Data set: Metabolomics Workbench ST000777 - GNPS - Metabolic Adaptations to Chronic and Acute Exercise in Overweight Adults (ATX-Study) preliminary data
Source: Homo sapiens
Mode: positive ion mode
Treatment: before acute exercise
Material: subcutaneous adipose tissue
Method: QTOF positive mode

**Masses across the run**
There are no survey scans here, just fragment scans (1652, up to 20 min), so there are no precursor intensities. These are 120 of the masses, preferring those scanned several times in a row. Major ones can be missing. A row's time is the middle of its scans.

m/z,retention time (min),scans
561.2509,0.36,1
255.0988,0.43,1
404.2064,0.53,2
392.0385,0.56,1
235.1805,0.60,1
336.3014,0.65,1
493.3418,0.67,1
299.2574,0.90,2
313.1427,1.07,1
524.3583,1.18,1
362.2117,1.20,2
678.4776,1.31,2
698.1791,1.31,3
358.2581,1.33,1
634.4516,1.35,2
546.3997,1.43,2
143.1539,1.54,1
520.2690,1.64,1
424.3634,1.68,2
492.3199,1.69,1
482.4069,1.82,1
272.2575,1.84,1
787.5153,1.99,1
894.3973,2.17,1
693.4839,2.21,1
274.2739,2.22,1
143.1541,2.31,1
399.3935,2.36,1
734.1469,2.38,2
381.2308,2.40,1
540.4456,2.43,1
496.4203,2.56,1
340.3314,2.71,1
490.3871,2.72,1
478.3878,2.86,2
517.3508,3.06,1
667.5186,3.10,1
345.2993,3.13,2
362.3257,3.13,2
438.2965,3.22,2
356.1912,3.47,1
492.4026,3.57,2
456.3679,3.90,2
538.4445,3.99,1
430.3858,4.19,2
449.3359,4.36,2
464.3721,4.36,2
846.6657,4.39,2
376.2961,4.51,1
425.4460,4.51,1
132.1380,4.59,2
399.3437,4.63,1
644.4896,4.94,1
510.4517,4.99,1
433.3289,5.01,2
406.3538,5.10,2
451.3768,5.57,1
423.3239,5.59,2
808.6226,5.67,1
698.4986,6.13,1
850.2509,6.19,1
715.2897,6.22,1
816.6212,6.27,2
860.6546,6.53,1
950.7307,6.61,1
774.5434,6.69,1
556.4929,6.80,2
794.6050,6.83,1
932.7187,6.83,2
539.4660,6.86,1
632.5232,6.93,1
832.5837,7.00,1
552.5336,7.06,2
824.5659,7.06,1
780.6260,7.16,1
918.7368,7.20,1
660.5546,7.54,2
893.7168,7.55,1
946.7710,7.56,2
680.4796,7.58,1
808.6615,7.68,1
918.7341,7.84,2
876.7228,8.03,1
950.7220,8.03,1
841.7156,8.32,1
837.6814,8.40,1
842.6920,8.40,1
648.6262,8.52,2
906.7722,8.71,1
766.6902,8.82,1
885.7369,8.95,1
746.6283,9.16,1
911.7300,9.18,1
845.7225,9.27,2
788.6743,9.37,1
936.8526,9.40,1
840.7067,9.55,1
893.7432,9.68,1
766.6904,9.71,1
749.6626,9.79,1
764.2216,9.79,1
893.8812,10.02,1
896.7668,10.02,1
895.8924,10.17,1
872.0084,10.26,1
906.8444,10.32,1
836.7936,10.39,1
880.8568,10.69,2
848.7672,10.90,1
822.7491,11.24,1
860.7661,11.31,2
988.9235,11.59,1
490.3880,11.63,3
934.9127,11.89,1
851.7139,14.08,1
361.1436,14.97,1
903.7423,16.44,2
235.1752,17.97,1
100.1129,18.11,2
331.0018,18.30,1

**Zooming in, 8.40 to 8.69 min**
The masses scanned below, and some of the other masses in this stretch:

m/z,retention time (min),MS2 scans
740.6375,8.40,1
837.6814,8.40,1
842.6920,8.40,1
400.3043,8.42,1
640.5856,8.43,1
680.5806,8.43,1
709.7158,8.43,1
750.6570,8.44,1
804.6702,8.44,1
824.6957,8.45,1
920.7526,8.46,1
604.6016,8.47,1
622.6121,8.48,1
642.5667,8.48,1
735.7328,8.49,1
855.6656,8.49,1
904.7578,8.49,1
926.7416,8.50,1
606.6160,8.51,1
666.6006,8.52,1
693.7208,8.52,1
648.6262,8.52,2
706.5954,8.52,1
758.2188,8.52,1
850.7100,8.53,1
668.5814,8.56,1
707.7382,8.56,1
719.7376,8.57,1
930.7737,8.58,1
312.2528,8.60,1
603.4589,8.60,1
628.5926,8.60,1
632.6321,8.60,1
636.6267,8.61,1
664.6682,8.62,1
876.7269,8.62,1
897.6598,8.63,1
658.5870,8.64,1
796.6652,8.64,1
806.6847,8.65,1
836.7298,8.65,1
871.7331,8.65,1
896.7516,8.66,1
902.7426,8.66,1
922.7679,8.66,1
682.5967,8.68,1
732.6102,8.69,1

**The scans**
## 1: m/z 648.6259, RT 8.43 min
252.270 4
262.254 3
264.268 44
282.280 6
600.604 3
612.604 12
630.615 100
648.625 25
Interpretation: Cer 18:1;O2/24:1, C42H81NO3, [M+H]+; ceramide by its class-specific fragments.
Fragment ions:
648.625 precursor
630.615 C42H80NO2+
612.604 C42H78NO+
282.280 C18H36NO+
264.268 C18H34N+

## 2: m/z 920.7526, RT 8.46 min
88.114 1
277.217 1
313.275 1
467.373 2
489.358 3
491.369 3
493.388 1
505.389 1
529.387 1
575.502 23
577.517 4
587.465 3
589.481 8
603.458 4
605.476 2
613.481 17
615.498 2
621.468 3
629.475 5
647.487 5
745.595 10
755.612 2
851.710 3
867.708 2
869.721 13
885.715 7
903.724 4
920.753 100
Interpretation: Best ion formula, uncertain: C55H102NO9+.
Fragment ions:
920.753 precursor
903.724 C55H99O9+
885.715 C55H97O8+
867.708 C55H95O7+
745.595 C46H81O7+
647.487 C39H67O7+
615.498 C39H67O5+
605.476 C37H65O6+
603.458 C37H63O6+
589.481 C37H65O5+
587.465 C37H63O5+
577.517 C37H69O4+
575.502 C37H67O4+
505.389 C31H53O5+
491.369 C37H47+
489.358 C30H49O5+
467.373 C28H51O5+
277.217 C18H29O2+

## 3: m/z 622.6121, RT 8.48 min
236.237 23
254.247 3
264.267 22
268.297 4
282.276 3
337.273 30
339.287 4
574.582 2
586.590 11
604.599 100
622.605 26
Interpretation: The ion is C40H80NO3+.
Fragment ions:
604.599 C40H78NO2+
586.590 C40H76NO+
337.273 C21H37O3+
264.267 C18H34N+
236.237 C16H30N+

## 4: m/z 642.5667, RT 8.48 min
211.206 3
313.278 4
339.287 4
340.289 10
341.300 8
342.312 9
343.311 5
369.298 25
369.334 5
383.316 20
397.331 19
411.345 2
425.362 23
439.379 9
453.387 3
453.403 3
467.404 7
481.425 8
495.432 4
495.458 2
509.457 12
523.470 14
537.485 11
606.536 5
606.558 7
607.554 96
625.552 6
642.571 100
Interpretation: Best ion formula, uncertain: C38H76NO6+.
Fragment ions:
642.571 precursor
537.485 C34H65O4+
523.470 C33H63O4+
509.457 C32H61O4+
481.425 C30H57O4+
439.379 C27H51O4+
425.362 C26H49O4+
397.331 C24H45O4+
383.316 C23H43O4+
369.298 C22H41O4+

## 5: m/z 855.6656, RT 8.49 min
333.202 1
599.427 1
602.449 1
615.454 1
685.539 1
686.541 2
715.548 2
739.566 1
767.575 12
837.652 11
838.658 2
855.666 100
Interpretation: Best ion formula, uncertain: C51H92NaO8+.
Fragment ions:
855.666 precursor
767.575 C46H80NaO7+
686.541 C41H75NaO6+•
599.427 C35H60NaO6+
333.202 C18H30NaO4+

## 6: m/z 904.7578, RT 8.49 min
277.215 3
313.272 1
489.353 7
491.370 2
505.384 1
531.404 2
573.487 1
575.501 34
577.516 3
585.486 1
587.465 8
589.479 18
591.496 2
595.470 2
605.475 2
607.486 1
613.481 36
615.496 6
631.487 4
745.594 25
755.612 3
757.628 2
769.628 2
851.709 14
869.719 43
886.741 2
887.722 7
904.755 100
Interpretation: Likely formula C55H98O8 ([M+NH4]+, ion C55H102NO8+).
Fragment ions:
904.755 precursor
869.719 C55H97O7+
851.709 C55H95O6+
745.594 C46H81O7+
615.496 C39H67O5+
605.475 C37H65O6+
589.479 C37H65O5+
587.465 C37H63O5+
577.516 C37H69O4+
575.501 C37H67O4+
489.353 C37H45+
277.215 C18H29O2+

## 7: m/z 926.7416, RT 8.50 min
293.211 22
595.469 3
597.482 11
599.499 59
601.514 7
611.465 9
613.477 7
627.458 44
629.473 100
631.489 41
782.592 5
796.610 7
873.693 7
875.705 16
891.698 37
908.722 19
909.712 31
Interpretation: The ion is C55H101NNaO8+. This ion alone may not settle the call.
Fragment ions:
909.712 C55H98NaO8+
796.610 C47H83NNaO7+
782.592 C46H81NNaO7+
629.473 C37H66NaO6+
627.458 C37H64NaO6+
613.477 C37H66NaO5+
611.465 C37H64NaO5+
601.514 C37H70NaO4+
599.499 C37H68NaO4+
597.482 C37H66NaO4+
293.211 C18H29O3+

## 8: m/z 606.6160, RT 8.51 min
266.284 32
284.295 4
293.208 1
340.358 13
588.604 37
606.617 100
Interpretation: The ion is C40H80NO2+.
Fragment ions:
606.617 precursor
588.604 C40H78NO+
340.358 C22H46NO+
284.295 C18H38NO+
266.284 C18H36N+

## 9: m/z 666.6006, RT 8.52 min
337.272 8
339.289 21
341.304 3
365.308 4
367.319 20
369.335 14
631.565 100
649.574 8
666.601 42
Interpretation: Lipid: DG 38:2 (C41H76O5, [M+NH4]+).
Fragment ions:
666.601 precursor
649.574 C41H77O5+
631.565 C41H75O4+
369.335 C23H45O3+
367.319 C23H43O3+
339.289 C21H39O3+
337.272 C21H37O3+

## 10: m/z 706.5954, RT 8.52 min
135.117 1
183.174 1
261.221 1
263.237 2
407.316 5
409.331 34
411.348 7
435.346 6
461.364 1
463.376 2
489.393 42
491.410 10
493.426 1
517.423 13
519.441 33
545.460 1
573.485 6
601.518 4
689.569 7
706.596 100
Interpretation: [M+NH4]+ of TG 40:3, C43H76O6 (rule-based lipid annotation).
Fragment ions:
706.596 precursor
689.569 C43H77O6+
601.518 C39H69O4+
573.485 C37H65O4+
519.441 C33H59O4+
517.423 C33H57O4+
491.410 C31H55O4+
489.393 C31H53O4+
463.376 C29H51O4+
435.346 C27H47O4+
411.348 C25H47O4+
409.331 C25H45O4+
407.316 C25H43O4+
263.237 C18H31O+

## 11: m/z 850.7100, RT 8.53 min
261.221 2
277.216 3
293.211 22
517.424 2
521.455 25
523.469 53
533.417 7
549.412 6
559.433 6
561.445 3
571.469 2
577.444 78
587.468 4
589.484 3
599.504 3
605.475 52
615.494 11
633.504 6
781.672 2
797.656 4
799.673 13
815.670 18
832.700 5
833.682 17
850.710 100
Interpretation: Best ion formula, uncertain: C51H96NO8+.
Fragment ions:
850.710 precursor
833.682 C51H93O8+
832.700 C51H94NO7+
605.475 C37H65O6+
577.444 C35H61O6+
549.412 C33H57O6+
533.417 C33H57O5+
523.469 C33H63O4+
521.455 C33H61O4+
293.211 C18H29O3+
277.216 C18H29O2+

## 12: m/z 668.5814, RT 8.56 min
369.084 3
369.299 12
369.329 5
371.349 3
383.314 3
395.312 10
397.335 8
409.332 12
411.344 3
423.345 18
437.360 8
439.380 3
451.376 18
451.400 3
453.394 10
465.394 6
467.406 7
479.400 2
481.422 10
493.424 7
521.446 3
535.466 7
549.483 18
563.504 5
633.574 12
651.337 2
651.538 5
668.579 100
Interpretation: triacylglycerol; TG 37:1; C40H74O6; [M+NH4]+.
Fragment ions:
668.579 precursor
563.504 C36H67O4+
521.446 C32H59NO4+•
493.424 C31H57O4+
481.422 C30H57O4+
479.400 C29H53NO4+•
465.394 C29H53O4+
453.394 C28H53O4+
451.376 C28H51O4+
439.380 C27H51O4+
437.360 C27H49O4+
423.345 C26H47O4+
409.332 C25H45O4+
383.314 C23H43O4+
369.299 C22H41O4+

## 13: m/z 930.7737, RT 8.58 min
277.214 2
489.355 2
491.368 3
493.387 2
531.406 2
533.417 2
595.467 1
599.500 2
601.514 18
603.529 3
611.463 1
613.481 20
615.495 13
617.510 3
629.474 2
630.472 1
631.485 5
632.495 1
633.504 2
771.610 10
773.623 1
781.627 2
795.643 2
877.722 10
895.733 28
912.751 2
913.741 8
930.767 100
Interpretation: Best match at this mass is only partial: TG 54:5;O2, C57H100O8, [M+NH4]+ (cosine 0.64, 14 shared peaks). Formula: undetermined.

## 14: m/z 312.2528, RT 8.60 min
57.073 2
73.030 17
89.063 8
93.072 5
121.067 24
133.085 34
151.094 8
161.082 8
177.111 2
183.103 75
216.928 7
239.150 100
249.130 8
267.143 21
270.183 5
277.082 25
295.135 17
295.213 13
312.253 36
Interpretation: The ion is C18H34NO3+.

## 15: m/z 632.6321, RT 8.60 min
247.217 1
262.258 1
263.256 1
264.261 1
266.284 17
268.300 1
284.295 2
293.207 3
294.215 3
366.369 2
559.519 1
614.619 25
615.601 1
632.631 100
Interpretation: Best ion formula, uncertain: C42H82NO2+. This ion alone may not settle the call.

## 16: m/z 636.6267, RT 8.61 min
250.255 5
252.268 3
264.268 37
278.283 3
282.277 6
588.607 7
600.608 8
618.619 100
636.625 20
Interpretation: Level 3: Cer 18:1;O2/23:0 | C41H81NO3 | [M+H]+.
Fragment ions:
636.625 precursor
618.619 C41H80NO2+
600.608 C41H78NO+
588.607 C40H78NO+
264.268 C18H34N+

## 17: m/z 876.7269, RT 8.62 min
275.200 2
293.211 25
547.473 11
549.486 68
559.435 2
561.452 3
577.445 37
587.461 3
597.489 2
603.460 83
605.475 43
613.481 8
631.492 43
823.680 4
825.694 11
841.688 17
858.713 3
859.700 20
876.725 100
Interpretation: Best ion formula, uncertain: C53H98NO8+.
Fragment ions:
876.725 precursor
859.700 C53H95O8+
841.688 C53H93O7+
823.680 C53H91O6+
631.492 C39H67O6+
605.475 C37H65O6+
603.460 C37H63O6+
577.445 C35H61O6+
561.452 C35H61O5+
549.486 C35H65O4+
547.473 C35H63O4+
293.211 C18H29O3+

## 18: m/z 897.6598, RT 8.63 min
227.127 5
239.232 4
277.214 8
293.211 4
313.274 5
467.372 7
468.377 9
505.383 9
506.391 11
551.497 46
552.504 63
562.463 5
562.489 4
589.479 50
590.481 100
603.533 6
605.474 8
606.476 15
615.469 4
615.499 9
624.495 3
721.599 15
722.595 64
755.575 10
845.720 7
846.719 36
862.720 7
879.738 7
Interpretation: Best ion formula, uncertain: C53H94KO8+.
Fragment ions:
755.575 C42H84KO8+
722.595 C46H83KO3+•
721.599 C44H81O7+
615.499 C39H67O5+
606.476 C39H67KO2+•
605.474 C37H65O6+
603.533 C39H71O4+
590.481 C39H67KO+•
589.479 C37H65O5+
551.497 C37H68K+
506.391 C33H55KO+•
505.383 C33H54KO+
467.372 C28H51O5+
313.274 C19H37O3+
293.211 C18H29O3+
227.127 C12H19O4+

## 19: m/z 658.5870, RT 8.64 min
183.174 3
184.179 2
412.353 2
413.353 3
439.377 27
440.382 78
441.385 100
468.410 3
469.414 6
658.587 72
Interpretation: Best ion formula, uncertain: C39H78NO6+. The selected precursor is its M+2 isotope peak.

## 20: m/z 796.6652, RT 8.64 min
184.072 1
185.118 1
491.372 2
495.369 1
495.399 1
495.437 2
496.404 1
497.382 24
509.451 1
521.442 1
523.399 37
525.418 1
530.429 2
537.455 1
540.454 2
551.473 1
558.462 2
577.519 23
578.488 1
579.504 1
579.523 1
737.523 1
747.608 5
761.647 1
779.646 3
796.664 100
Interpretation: Likely formula C47H86O8 ([M+NH4]+, ion C47H90NO8+).
Fragment ions:
796.664 precursor
577.519 C37H69O4+
523.399 C31H55O6+
497.382 C29H53O6+
Possible structures for C47H86O8 [M+NH4]+ (probability):
CCCCCCCCC=CCCCCCCCC(=O)OCC(COC(=O)CCCCCCCCCCCCCCC)OC(=O)CCCCCCCC(=O)OC (in silico): 0.10
CCCCCCCCC=CCCCCCCCC(=O)OC(COC(=O)CCCCCCCCCCCCCCC)COC(=O)CCCCCCCC(=O)OC (in silico): 0.08
other: 0.82

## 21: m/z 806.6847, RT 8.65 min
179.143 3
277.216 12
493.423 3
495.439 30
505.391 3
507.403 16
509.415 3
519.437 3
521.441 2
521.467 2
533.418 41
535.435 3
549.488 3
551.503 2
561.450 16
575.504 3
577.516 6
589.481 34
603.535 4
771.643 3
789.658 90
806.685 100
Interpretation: Best ion formula, uncertain: C49H92NO7+.
Fragment ions:
806.685 precursor
789.658 C49H89O7+
603.535 C39H71O4+
589.481 C37H65O5+
577.516 C37H69O4+
561.450 C35H61O5+
533.418 C33H57O5+
507.403 C31H55O5+
495.439 C31H59O4+
277.216 C18H29O2+

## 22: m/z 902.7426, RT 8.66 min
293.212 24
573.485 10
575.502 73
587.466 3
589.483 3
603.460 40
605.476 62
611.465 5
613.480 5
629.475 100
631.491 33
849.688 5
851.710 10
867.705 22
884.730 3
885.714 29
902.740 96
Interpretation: Best ion formula, uncertain: C55H100NO8+.
Fragment ions:
902.740 precursor
885.714 C55H97O8+
867.705 C55H95O7+
631.491 C39H67O6+
629.475 C39H65O6+
613.480 C39H65O5+
605.476 C37H65O6+
603.460 C37H63O6+
575.502 C37H67O4+
573.485 C37H65O4+
293.212 C18H29O3+

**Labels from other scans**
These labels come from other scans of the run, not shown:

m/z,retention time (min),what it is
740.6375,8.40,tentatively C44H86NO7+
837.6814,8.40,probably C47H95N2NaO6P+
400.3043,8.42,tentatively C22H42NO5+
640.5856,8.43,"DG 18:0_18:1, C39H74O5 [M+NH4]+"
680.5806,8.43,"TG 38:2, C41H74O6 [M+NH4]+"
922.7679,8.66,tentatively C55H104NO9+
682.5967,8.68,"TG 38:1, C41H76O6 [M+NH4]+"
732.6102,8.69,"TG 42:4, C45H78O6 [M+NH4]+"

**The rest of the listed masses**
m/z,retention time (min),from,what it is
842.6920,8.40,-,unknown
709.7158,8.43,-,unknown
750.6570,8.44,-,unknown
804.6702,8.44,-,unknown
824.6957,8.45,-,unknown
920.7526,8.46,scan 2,tentatively C55H102NO9+
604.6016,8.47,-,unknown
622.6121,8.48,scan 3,C40H80NO3+
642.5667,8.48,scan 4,tentatively C38H76NO6+
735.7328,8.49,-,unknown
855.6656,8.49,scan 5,tentatively C51H92NaO8+
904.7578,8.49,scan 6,probably C55H98O8 [M+NH4]+
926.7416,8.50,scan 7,probably C55H101NNaO8+
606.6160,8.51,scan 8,C40H80NO2+
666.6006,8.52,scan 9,"DG 38:2, C41H76O5 [M+NH4]+"
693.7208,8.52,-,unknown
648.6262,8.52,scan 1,"Cer 18:1;O2/24:1, C42H81NO3 [M+H]+"
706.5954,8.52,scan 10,"TG 40:3, C43H76O6 [M+NH4]+"
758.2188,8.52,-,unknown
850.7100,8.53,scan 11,tentatively C51H96NO8+
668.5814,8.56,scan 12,"TG 37:1, C40H74O6 [M+NH4]+"
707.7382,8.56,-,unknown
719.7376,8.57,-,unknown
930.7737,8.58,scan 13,unknown
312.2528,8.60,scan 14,probably C18H34NO3+
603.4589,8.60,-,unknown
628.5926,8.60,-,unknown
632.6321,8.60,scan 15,tentatively C42H82NO2+
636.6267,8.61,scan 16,"Cer 18:1;O2/23:0, C41H81NO3 [M+H]+"
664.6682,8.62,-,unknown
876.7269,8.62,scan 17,tentatively C53H98NO8+
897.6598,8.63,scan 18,tentatively C53H94KO8+
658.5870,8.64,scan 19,perhaps an isotope peak of C39H78NO6+
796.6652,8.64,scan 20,probably C47H86O8 [M+NH4]+
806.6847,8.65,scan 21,tentatively C49H92NO7+
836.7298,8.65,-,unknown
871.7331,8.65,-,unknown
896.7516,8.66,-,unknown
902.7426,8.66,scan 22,tentatively C55H100NO8+